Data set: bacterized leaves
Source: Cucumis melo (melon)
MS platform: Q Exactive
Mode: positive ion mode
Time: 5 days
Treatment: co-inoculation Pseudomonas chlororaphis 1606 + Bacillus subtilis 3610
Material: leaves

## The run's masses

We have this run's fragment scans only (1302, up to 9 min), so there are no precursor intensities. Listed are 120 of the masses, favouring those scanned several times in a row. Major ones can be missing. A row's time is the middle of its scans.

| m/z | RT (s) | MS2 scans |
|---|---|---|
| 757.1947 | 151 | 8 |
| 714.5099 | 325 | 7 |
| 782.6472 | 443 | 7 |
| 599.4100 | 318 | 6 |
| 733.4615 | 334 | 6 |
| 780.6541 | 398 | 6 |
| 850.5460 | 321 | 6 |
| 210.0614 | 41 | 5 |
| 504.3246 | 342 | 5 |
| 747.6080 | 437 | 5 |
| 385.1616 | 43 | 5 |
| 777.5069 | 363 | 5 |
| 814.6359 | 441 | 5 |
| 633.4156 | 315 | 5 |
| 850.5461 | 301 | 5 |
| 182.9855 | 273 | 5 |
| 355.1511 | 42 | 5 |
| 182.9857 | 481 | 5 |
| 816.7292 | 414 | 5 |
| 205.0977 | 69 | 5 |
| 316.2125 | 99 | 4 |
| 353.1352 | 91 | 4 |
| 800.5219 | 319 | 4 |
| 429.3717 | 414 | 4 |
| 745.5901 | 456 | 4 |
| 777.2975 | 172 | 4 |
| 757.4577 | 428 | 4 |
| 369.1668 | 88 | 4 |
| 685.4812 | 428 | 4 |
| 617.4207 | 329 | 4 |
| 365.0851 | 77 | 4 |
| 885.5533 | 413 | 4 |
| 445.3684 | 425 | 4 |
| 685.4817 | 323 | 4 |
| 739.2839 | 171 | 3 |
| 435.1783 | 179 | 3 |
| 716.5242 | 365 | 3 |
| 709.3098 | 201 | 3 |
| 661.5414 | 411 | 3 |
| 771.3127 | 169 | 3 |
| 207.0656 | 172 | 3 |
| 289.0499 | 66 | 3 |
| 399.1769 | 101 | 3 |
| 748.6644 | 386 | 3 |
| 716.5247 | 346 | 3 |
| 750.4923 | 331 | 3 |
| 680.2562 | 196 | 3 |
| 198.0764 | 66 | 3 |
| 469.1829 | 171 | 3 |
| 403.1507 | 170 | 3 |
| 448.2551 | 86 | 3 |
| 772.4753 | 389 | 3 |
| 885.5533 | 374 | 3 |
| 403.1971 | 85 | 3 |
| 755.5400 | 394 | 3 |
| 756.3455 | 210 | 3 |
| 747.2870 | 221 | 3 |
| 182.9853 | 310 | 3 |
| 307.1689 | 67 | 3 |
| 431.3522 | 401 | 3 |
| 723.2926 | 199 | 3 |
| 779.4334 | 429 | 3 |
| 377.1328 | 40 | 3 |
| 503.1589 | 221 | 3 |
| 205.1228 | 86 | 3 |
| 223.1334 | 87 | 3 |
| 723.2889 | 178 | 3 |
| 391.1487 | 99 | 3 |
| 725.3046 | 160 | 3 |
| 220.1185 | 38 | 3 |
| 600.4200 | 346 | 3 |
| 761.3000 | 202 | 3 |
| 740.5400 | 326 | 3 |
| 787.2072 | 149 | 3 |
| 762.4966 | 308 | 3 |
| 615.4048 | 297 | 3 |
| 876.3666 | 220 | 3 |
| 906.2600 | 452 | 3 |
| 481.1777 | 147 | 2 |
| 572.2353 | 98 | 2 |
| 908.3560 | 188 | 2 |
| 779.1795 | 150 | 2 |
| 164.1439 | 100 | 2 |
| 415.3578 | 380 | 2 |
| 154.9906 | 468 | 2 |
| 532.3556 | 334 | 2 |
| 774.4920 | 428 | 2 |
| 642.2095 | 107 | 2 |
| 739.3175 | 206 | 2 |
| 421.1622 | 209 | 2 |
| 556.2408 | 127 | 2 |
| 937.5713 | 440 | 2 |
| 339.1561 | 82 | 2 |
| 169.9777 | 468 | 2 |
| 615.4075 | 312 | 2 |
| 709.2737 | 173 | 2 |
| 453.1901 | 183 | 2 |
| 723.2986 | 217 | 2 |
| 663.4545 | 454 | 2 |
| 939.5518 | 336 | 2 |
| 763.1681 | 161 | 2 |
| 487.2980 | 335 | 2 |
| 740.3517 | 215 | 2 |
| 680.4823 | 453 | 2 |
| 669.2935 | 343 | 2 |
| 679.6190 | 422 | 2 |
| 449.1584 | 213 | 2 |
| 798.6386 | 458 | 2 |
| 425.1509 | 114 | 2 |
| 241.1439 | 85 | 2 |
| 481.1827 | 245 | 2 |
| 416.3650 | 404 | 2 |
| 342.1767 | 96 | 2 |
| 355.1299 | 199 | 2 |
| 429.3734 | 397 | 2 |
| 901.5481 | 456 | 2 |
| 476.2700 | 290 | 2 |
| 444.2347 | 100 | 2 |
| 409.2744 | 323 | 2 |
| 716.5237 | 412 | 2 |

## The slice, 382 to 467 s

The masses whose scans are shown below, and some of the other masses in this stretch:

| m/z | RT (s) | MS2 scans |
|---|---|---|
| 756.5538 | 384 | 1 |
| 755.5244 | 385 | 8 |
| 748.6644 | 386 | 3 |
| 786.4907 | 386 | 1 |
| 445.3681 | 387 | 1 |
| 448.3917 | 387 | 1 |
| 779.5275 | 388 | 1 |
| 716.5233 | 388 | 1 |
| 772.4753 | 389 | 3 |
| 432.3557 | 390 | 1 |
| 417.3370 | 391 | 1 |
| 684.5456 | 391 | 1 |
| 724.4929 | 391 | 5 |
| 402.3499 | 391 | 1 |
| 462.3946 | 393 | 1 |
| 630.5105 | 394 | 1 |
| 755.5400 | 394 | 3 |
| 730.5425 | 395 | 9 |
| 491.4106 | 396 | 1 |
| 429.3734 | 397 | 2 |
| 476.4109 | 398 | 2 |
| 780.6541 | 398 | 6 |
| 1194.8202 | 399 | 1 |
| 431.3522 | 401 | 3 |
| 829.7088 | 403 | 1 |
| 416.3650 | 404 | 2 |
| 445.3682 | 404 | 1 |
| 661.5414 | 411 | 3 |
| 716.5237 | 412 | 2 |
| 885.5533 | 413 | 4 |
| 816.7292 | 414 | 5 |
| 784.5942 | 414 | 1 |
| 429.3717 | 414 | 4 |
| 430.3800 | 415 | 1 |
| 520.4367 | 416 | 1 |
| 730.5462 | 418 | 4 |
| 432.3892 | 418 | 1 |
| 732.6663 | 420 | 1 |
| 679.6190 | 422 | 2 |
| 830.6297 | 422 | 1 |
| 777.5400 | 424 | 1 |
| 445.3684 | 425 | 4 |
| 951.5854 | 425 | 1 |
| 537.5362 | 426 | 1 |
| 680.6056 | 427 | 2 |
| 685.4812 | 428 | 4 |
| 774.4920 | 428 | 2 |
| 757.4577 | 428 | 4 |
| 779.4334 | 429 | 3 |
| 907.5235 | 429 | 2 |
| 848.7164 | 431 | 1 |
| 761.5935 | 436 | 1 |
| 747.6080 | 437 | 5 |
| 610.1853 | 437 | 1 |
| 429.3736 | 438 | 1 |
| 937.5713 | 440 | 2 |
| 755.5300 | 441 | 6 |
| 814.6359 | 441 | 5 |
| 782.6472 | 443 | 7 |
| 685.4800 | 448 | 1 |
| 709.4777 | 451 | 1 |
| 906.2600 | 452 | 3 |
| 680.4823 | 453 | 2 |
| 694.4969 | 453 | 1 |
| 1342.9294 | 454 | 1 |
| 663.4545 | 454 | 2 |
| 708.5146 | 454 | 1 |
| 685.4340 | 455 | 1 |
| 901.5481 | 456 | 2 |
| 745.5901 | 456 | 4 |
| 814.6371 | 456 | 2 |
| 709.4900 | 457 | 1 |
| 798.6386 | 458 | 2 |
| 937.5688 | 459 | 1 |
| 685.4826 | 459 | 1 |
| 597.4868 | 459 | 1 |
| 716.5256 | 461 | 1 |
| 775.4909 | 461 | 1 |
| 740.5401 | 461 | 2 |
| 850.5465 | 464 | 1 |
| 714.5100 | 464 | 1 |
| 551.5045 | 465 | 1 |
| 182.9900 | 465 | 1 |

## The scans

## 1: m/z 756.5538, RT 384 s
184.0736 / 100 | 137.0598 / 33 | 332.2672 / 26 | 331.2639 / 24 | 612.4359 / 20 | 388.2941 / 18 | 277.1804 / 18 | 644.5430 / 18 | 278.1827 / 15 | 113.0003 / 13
PC 34:3, C42H78NO8P, [M+H]+; phosphatidylcholine by its class-specific fragments. Sum composition; the individual chains are not resolved.
Peaks: m/z 113.0003 CH6O4P+; m/z 137.0598 C8H9O2+; m/z 184.0736 C5H15NO4P+; m/z 277.1804 C17H25O3+; m/z 331.2639 C22H35O2+

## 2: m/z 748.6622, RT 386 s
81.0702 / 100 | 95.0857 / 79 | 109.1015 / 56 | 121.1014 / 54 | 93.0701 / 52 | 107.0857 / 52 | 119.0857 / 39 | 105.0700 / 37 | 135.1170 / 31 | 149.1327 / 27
Best ion formula, uncertain: C50H86NO3+.
Peaks: m/z 81.0702 C6H9+; m/z 93.0701 C7H9+; m/z 95.0857 C7H11+; m/z 105.0700 C8H9+; m/z 107.0857 C8H11+; m/z 109.1015 C8H13+; m/z 119.0857 C9H11+; m/z 121.1014 C9H13+; m/z 135.1170 C10H15+; m/z 149.1327 C11H17+

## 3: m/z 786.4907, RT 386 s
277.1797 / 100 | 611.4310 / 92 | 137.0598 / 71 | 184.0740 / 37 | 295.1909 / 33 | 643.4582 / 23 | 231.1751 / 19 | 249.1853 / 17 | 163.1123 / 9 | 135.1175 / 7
Fragments with one fitting formula: 163.1123 C11H15O+, 135.1175 C10H15+.

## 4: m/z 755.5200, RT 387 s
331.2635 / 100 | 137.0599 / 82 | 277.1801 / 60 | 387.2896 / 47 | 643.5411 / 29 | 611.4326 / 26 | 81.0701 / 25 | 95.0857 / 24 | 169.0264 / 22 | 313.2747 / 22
Fragments with one fitting formula: 95.0857 C7H11+, 81.0701 C6H9+.

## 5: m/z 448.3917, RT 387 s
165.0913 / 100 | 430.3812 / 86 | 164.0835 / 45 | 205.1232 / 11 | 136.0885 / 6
Mass differences fit H2O to 430.3812. Formula candidates: C27H50N3O2+ 0.25.

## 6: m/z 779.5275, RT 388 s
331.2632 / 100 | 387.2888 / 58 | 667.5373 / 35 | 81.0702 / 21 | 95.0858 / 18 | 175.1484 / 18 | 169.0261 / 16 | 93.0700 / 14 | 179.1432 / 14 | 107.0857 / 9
Fragments with one fitting formula: 107.0857 C8H11+, 95.0858 C7H11+, 93.0700 C7H9+, 81.0702 C6H9+.

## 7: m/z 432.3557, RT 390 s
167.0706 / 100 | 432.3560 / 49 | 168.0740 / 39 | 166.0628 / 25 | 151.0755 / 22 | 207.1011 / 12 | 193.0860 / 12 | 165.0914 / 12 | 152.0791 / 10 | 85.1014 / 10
Composition C28H47O3+; not identified further. The selected precursor is its M+1 isotope peak.

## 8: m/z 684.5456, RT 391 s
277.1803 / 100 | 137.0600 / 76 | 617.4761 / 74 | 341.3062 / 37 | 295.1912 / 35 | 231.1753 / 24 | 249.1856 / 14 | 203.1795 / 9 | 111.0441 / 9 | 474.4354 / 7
Likely formula C39H70O8 ([M+NH4]+, ion C39H74NO8+). A better scan would help confirm this.
Peaks: m/z 111.0441 C6H7O2+; m/z 137.0600 C8H9O2+; m/z 203.1795 C15H23+; m/z 231.1753 C16H23O+; m/z 249.1856 C16H25O2+; m/z 277.1803 C17H25O3+; m/z 295.1912 C17H27O4+; m/z 341.3062 C21H41O3+

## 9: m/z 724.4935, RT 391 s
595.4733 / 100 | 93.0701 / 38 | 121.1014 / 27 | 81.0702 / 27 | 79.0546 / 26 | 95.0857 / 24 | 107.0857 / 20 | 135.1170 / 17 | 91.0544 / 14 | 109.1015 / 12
Best ion formula, uncertain: C38H72NNaO8P+. This ion alone may not settle the call.
Peaks: m/z 79.0546 C6H7+; m/z 81.0702 C6H9+; m/z 91.0544 C7H7+; m/z 93.0701 C7H9+; m/z 95.0857 C7H11+; m/z 107.0857 C8H11+; m/z 109.1015 C8H13+; m/z 121.1014 C9H13+; m/z 135.1170 C10H15+; m/z 595.4733 C35H66NO4P+•

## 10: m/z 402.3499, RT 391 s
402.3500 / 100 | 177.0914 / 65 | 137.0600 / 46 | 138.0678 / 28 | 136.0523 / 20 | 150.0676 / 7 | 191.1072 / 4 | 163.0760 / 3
Formula candidates: C23H49NO2P+ 0.09.

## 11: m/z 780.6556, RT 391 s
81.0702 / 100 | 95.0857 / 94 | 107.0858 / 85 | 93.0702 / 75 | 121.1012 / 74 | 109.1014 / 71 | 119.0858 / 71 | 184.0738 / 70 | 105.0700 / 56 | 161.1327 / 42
Fragments with one fitting formula: 161.1327 C12H17+, 121.1012 C9H13+, 119.0858 C9H11+, 109.1014 C8H13+, 107.0858 C8H11+, 105.0700 C8H9+, 95.0857 C7H11+, 93.0702 C7H9+, 81.0702 C6H9+.

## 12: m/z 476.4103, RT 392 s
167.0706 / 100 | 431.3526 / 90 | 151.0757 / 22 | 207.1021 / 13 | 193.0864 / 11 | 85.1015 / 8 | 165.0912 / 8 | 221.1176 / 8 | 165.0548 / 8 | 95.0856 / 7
Best ion formula, uncertain: C30H54NO3+. This spectrum alone may not be enough to confirm it.
Peaks: m/z 85.1015 C6H13+; m/z 95.0856 C7H11+; m/z 151.0757 C9H11O2+; m/z 165.0548 C9H9O3+; m/z 165.0912 C10H13O2+; m/z 167.0706 C9H11O3+; m/z 193.0864 C11H13O3+; m/z 207.1021 C12H15O3+; m/z 221.1176 C13H17O3+; m/z 431.3526 C28H47O3+ (loss of C2H7N)

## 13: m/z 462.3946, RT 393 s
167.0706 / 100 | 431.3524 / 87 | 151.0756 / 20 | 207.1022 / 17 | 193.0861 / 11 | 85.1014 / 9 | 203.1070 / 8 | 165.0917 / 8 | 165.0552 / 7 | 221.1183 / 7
Best ion formula, uncertain: C29H52NO3+. This ion alone may not settle the call.
Peaks: m/z 85.1014 C6H13+; m/z 151.0756 C9H11O2+; m/z 165.0552 C9H9O3+; m/z 165.0917 C10H13O2+; m/z 167.0706 C9H11O3+; m/z 193.0861 C11H13O3+; m/z 203.1070 C13H15O2+; m/z 207.1022 C12H15O3+; m/z 221.1183 C13H17O3+; m/z 431.3524 C28H47O3+ (loss of CH5N)

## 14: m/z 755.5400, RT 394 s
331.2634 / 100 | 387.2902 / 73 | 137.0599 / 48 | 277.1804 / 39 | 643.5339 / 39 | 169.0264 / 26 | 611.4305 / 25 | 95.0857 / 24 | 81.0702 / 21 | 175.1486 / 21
Fragments with one fitting formula: 95.0857 C7H11+, 81.0702 C6H9+.

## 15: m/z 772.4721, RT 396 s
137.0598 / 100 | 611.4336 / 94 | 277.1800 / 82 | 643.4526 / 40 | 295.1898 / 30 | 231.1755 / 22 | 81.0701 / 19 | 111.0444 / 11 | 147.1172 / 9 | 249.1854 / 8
Fragments with one fitting formula: 147.1172 C11H15+, 111.0444 C6H7O2+, 81.0701 C6H9+.

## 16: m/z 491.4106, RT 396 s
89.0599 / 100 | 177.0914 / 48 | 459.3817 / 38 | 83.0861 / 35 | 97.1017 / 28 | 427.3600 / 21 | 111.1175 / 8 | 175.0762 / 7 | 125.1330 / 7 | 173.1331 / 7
Best ion formula, uncertain: C31H55O4+.
Peaks: m/z 83.0861 C6H11+; m/z 97.1017 C7H13+; m/z 111.1175 C8H15+; m/z 125.1330 C9H17+; m/z 173.1331 C13H17+; m/z 175.0762 C11H11O2+; m/z 177.0914 C11H13O2+

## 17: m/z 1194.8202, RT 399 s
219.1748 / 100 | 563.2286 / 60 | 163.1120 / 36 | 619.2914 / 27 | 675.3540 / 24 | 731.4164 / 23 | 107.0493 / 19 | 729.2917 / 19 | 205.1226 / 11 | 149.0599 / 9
Likely Antioxidant 1010, CC(C)(C)c1cc(CCC(=O)OCC(COC(=O)CCc2cc(C(C)(C)C)c(O)c(C(C)(C)C)c2)(COC(=O)CCc2cc(C(C)(C)C)c(O)c(C(C)(C)C)c2)COC(=O)CCc2cc(C(C)(C)C)c(O)c(C(C)(C)C)c2)cc(C(C)(C)C)c1O (C73H108O12, [M+NH4]+).
Peaks: m/z 107.0493 C7H7O+ hydroxybenzyl; m/z 149.0599 C9H9O2+; m/z 163.1120 C11H15O+; m/z 205.1226 C13H17O2+; m/z 219.1748 C15H23O+ (*Cc1cc(C(C)(C)C)c(O)c(C(C)(C)C)c1); m/z 675.3540 C40H51O9+; m/z 729.2917 C41H45O12+; m/z 731.4164 C44H59O9+
Structure candidates for C73H108O12 [M+NH4]+, most likely first: Antioxidant 1010, CC(C)(C)c1cc(CCC(=O)OCC(COC(=O)CCc2cc(C(C)(C)C)c(O)c(C(C)(C)C)c2)(COC(=O)CCc2cc(C(C)(C)C)c(O)c(C(C)(C)C)c2)COC(=O)CCc2cc(C(C)(C)C)c(O)c(C(C)(C)C)c2)cc(C(C)(C)C)c1O: 0.85; something else: 0.15

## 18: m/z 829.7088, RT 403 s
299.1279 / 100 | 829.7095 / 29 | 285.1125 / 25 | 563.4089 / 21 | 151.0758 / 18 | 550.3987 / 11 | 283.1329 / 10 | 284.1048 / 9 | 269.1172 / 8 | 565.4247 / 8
Best ion formula, uncertain: C56H93O4+.
Peaks: m/z 151.0758 C9H11O2+; m/z 269.1172 C17H17O3+; m/z 283.1329 C18H19O3+; m/z 285.1125 C17H17O4+; m/z 299.1279 C18H19O4+; m/z 563.4089 C37H55O4+; m/z 565.4247 C37H57O4+; m/z 829.7095 C56H93O4+ precursor

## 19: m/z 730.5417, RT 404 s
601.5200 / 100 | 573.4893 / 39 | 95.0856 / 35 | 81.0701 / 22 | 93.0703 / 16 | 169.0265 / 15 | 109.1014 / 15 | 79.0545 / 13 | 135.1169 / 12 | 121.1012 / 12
Best ion formula, uncertain: C40H77NO8P+.
Peaks: m/z 79.0545 C6H7+; m/z 81.0701 C6H9+; m/z 93.0703 C7H9+; m/z 95.0856 C7H11+; m/z 109.1014 C8H13+; m/z 121.1012 C9H13+; m/z 135.1169 C10H15+; m/z 169.0265 C4H10O5P+; m/z 573.4893 C37H65O4+; m/z 601.5200 C39H69O4+

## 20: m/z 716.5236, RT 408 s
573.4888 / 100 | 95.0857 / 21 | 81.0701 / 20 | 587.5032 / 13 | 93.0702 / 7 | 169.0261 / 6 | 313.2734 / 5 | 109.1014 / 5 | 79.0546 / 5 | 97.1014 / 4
Likely formula C39H71O8P ([M+NH4]+, ion C39H75NO8P+). Class: Glycerophospholipids.
Peaks: m/z 79.0546 C6H7+; m/z 81.0701 C6H9+; m/z 93.0702 C7H9+; m/z 95.0857 C7H11+; m/z 97.1014 C7H13+; m/z 109.1014 C8H13+; m/z 169.0261 C4H10O5P+; m/z 313.2734 C19H37O3+; m/z 573.4888 C37H65O4+; m/z 587.5032 C38H67O4+

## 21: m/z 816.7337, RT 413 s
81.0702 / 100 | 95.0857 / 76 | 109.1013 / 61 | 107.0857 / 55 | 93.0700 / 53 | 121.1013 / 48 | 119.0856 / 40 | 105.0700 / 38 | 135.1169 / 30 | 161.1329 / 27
Fragments with one fitting formula: 161.1329 C12H17+, 135.1169 C10H15+, 121.1013 C9H13+, 119.0856 C9H11+, 109.1013 C8H13+, 107.0857 C8H11+, 105.0700 C8H9+, 95.0857 C7H11+, 93.0700 C7H9+, 81.0702 C6H9+.

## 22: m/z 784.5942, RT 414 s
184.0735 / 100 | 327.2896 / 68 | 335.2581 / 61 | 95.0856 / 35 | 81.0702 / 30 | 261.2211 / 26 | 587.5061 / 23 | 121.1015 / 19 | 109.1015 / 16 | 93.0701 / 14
Level 4: C44H82NO10+.
Peaks: m/z 81.0702 C6H9+; m/z 93.0701 C7H9+; m/z 95.0856 C7H11+; m/z 109.1015 C8H13+; m/z 121.1015 C9H13+; m/z 261.2211 C18H29O+; m/z 327.2896 C20H39O3+; m/z 335.2581 C21H35O3+; m/z 587.5061 C38H67O4+

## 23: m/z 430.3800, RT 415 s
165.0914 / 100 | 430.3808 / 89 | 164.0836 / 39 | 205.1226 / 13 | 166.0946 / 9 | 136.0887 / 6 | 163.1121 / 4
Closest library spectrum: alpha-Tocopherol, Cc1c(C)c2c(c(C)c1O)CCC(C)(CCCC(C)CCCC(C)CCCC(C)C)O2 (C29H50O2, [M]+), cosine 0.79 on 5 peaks; too weak to name it.

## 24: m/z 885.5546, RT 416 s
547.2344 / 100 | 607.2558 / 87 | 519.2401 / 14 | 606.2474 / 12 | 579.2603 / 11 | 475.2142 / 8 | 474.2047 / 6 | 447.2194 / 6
[M+H]+ of C55H72N4O6; a weak lead is Pheophytin-b, C=Cc1c(C)c2cc3nc(c4c5[nH]c(cc6nc(cc1[nH]2)C(C=O)=C6CC)c(C)c5C(=O)C4C(=O)OC)C(CCC(=O)OCC=C(C)CCCC(C)CCCC(C)CCCC(C)C)C3C or something close to it.
Peaks: m/z 447.2194 C29H27N4O+; m/z 475.2142 C30H27N4O2+; m/z 519.2401 C32H31N4O3+; m/z 547.2344 C33H31N4O4+; m/z 579.2603 C34H35N4O5+; m/z 606.2474 C35H34N4O6+•; m/z 607.2558 C35H35N4O6+

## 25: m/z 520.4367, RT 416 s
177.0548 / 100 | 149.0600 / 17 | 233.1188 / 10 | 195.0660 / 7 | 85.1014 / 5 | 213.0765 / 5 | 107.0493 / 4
Likely formula C32H54O4 ([M+NH4]+, ion C32H58NO4+).
Peaks: m/z 85.1014 C6H13+; m/z 107.0493 C7H7O+; m/z 149.0600 C9H9O2+; m/z 177.0548 C10H9O3+; m/z 195.0660 C10H11O4+

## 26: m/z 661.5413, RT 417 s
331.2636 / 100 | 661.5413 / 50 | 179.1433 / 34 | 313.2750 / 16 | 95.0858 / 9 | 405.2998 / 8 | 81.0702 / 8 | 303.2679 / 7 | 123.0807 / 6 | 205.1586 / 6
Formula candidates: C41H73O6+ 0.88. Top candidate: [M+H]+ of C41H72O6. Assuming C41H73O6+: assigned ions: 405.2998 C25H41O4+, 331.2636 C22H35O2+, 313.2750 C19H37O3+, 303.2679 C21H35O+, 205.1586 C14H21O+, 179.1433 C12H19O+, 123.0807 C8H11O+, 95.0858 C7H11+, 81.0702 C6H9+.

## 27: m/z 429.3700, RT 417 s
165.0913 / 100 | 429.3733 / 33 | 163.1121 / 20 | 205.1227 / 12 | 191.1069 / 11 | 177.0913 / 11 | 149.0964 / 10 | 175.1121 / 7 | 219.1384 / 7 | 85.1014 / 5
Fragments with one fitting formula: 163.1121 C11H15O+, 149.0964 C10H13O+, 85.1014 C6H13+.

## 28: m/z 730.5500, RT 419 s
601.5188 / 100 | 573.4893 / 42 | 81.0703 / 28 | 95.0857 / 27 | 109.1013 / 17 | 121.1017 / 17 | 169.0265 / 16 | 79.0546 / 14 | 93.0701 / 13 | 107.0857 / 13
Fragments with one fitting formula: 121.1017 C9H13+, 109.1013 C8H13+, 107.0857 C8H11+, 95.0857 C7H11+, 93.0701 C7H9+, 81.0703 C6H9+, 79.0546 C6H7+. Formula candidates: C40H76NO10+ 0.19.

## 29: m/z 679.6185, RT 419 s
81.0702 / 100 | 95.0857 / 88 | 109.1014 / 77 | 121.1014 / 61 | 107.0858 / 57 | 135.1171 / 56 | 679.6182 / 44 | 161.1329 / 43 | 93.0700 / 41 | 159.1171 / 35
Formula candidates: C50H79+ 0.72. Top candidate: [M+H]+ of C50H78. Assuming C50H79+: peaks explained: 161.1329 C12H17+, 159.1171 C12H15+, 135.1171 C10H15+, 121.1014 C9H13+, 109.1014 C8H13+, 107.0858 C8H11+, 95.0857 C7H11+, 93.0700 C7H9+, 81.0702 C6H9+.

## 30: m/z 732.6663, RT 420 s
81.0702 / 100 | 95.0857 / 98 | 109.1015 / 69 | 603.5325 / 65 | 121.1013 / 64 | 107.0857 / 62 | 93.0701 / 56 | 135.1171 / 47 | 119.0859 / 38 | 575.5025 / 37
Likely formula C50H82O2 ([M+NH4]+, ion C50H86NO2+).
Peaks: m/z 81.0702 C6H9+; m/z 93.0701 C7H9+; m/z 95.0857 C7H11+; m/z 107.0857 C8H11+; m/z 109.1015 C8H13+; m/z 119.0859 C9H11+; m/z 121.1013 C9H13+; m/z 135.1171 C10H15+

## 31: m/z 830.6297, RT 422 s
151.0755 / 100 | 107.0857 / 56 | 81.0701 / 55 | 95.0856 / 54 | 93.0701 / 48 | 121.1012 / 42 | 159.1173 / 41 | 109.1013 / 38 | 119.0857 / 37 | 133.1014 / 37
Fragments with one fitting formula: 159.1173 C12H15+, 133.1014 C10H13+, 121.1012 C9H13+, 119.0857 C9H11+, 109.1013 C8H13+, 107.0857 C8H11+, 95.0856 C7H11+, 93.0701 C7H9+, 81.0701 C6H9+.

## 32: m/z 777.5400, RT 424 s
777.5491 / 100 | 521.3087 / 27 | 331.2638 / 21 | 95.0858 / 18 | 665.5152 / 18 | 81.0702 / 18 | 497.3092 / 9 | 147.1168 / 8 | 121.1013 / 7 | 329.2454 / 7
Fragments with one fitting formula: 147.1168 C11H15+, 121.1013 C9H13+, 95.0858 C7H11+, 81.0702 C6H9+.

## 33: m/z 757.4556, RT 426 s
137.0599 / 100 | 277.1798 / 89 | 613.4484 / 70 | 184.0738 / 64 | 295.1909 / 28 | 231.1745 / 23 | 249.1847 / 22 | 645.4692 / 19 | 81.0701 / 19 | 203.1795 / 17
Fragments with one fitting formula: 81.0701 C6H9+. Formula candidates: C43H65O11+ 0.16.

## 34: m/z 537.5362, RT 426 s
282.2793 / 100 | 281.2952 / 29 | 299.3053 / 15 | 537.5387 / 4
Likely N-[2-(hexadecanoylamino)ethyl]hexadecanamide, CCCCCCCCCCCCCCCC(=O)NCCNC(=O)CCCCCCCCCCCCCCC or a close isomer (C34H68N2O2, [M+H]+).
Peaks: m/z 281.2952 C18H37N2+; m/z 282.2793 C18H36NO+; m/z 299.3053 C18H39N2O+; m/z 537.5387 C34H69N2O2+ precursor

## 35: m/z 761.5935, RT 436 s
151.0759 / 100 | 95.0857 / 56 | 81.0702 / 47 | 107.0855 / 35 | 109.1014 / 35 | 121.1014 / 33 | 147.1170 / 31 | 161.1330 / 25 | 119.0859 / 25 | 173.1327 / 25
Fragments with one fitting formula: 173.1327 C13H17+, 161.1330 C12H17+, 151.0759 C9H11O2+, 147.1170 C11H15+, 121.1014 C9H13+, 119.0859 C9H11+, 109.1014 C8H13+, 107.0855 C8H11+, 95.0857 C7H11+, 81.0702 C6H9+.

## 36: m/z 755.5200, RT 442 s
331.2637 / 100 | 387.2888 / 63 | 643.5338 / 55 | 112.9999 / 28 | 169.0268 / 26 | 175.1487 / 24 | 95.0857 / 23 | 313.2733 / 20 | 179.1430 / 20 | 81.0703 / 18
Fragments with one fitting formula: 95.0857 C7H11+, 81.0703 C6H9+.

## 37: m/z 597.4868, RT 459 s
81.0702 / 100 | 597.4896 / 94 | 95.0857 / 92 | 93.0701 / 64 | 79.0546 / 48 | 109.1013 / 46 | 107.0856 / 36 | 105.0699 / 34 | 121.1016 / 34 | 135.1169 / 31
Best ion formula, uncertain: C39H65O4+.
Peaks: m/z 79.0546 C6H7+; m/z 81.0702 C6H9+; m/z 93.0701 C7H9+; m/z 95.0857 C7H11+; m/z 105.0699 C8H9+; m/z 107.0856 C8H11+; m/z 109.1013 C8H13+; m/z 121.1016 C9H13+; m/z 135.1169 C10H15+; m/z 597.4896 C39H65O4+ precursor

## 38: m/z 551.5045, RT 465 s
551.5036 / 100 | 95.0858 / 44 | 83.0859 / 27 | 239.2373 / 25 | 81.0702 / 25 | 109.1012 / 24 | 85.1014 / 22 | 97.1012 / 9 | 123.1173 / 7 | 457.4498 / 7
Composition C35H67O4+; not identified further.
Peaks: m/z 81.0702 C6H9+; m/z 83.0859 C6H11+; m/z 85.1014 C6H13+; m/z 95.0858 C7H11+; m/z 97.1012 C7H13+; m/z 109.1012 C8H13+; m/z 123.1173 C9H15+; m/z 239.2373 C16H31O+; m/z 551.5036 C35H67O4+ precursor

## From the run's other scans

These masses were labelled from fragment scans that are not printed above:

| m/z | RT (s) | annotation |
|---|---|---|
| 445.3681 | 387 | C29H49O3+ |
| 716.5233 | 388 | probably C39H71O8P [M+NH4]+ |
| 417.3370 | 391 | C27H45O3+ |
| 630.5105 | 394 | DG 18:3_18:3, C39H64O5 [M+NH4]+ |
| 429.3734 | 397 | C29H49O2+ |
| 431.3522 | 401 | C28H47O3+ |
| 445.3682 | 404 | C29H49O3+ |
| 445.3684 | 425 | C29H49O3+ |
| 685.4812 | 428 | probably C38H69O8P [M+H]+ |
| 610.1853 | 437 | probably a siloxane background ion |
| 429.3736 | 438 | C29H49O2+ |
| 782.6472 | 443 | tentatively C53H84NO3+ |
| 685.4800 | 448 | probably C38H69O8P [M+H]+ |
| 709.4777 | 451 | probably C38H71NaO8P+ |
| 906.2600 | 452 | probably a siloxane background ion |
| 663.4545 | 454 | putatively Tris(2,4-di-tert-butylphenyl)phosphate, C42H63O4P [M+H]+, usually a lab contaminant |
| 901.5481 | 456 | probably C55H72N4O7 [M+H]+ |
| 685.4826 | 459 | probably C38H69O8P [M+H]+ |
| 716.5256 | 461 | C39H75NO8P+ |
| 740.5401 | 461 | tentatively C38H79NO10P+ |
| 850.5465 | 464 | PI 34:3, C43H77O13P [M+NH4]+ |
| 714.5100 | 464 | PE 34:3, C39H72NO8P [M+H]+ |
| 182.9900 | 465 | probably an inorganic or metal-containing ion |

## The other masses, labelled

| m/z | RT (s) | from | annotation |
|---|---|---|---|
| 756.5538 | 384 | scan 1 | PC 34:3, C42H78NO8P [M+H]+ |
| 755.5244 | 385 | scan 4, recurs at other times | no label (perhaps background, or a peak's tail) |
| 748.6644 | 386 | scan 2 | tentatively C50H86NO3+ |
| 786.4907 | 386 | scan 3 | no label |
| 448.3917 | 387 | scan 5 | no label |
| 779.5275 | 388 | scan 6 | no label |
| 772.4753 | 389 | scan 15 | no label |
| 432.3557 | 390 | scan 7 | perhaps an isotope peak of C28H47O3+ |
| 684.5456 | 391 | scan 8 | probably C39H70O8 [M+NH4]+ |
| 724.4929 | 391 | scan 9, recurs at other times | tentatively C38H72NNaO8P+ (perhaps background, or a peak's tail) |
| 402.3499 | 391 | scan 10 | no label |
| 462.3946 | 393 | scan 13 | tentatively C29H52NO3+ |
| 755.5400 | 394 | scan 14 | no label |
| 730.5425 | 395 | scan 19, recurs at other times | tentatively C40H77NO8P+ (perhaps background, or a peak's tail) |
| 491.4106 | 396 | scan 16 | tentatively C31H55O4+ |
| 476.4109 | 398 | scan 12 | tentatively C30H54NO3+ |
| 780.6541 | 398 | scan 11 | no label |
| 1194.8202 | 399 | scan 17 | likely Antioxidant 1010, C73H108O12 [M+NH4]+, usually a lab contaminant |
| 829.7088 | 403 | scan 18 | tentatively C56H93O4+ |
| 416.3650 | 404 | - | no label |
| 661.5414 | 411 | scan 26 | no label |
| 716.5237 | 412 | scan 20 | probably C39H71O8P [M+NH4]+ |
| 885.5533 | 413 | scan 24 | tentatively Pheophytin-b or an isomer, C55H72N4O6 [M+H]+ |
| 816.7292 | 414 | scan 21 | no label |
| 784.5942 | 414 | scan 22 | C44H82NO10+ |
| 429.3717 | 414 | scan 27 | no label |
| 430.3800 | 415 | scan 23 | no label |
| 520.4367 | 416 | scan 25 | probably C32H54O4 [M+NH4]+ |
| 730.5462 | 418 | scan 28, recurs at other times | no label (perhaps background, or a peak's tail) |
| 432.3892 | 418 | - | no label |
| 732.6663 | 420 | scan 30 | probably C50H82O2 [M+NH4]+ |
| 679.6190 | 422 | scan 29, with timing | probably [M+H-2H2O]+ of the molecule that gives 732.6663 (C50H82O2) |
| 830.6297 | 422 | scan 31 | no label |
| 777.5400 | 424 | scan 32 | no label |
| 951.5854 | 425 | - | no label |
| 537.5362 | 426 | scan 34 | likely N-[2-(hexadecanoylamino)ethyl]hexadecanamide or an isomer, C34H68N2O2 [M+H]+, usually a lab contaminant |
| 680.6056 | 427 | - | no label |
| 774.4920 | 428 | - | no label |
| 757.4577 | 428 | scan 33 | no label |
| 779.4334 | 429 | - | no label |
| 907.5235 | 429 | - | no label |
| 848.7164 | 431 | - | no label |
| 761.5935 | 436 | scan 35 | no label |
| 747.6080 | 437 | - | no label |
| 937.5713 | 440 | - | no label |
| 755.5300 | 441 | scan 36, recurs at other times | no label (perhaps background, or a peak's tail) |
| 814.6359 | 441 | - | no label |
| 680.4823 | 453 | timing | probably [M+NH4]+ of the molecule that gives 663.4545 (putatively Tris(2,4-di-tert-butylphenyl)phosphate), usually a lab contaminant |
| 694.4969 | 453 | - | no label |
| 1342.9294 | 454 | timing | probably [2M+NH4]+ of the molecule that gives 663.4545 (putatively Tris(2,4-di-tert-butylphenyl)phosphate), usually a lab contaminant |
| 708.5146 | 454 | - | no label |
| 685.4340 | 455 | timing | probably [M+Na]+ of the molecule that gives 663.4545 (putatively Tris(2,4-di-tert-butylphenyl)phosphate), usually a lab contaminant |
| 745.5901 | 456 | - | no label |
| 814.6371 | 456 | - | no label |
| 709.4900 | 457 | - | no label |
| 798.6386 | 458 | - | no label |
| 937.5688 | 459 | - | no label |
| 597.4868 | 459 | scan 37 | tentatively C39H65O4+ |
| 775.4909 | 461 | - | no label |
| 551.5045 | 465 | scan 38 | C35H67O4+ |

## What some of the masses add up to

- At 420 s, 2 masses probably come from one molecule, C50H82O2: 732.6663 [M+NH4]+ and 679.6190 [M+H-2H2O]+.
- At 454 s, 4 masses probably come from one molecule, putatively Tris(2,4-di-tert-butylphenyl)phosphate (C42H63O4P), usually a lab contaminant: 663.4545 [M+H]+, 685.4340 [M+Na]+, 680.4823 [M+NH4]+ and 1342.9294 [2M+NH4]+.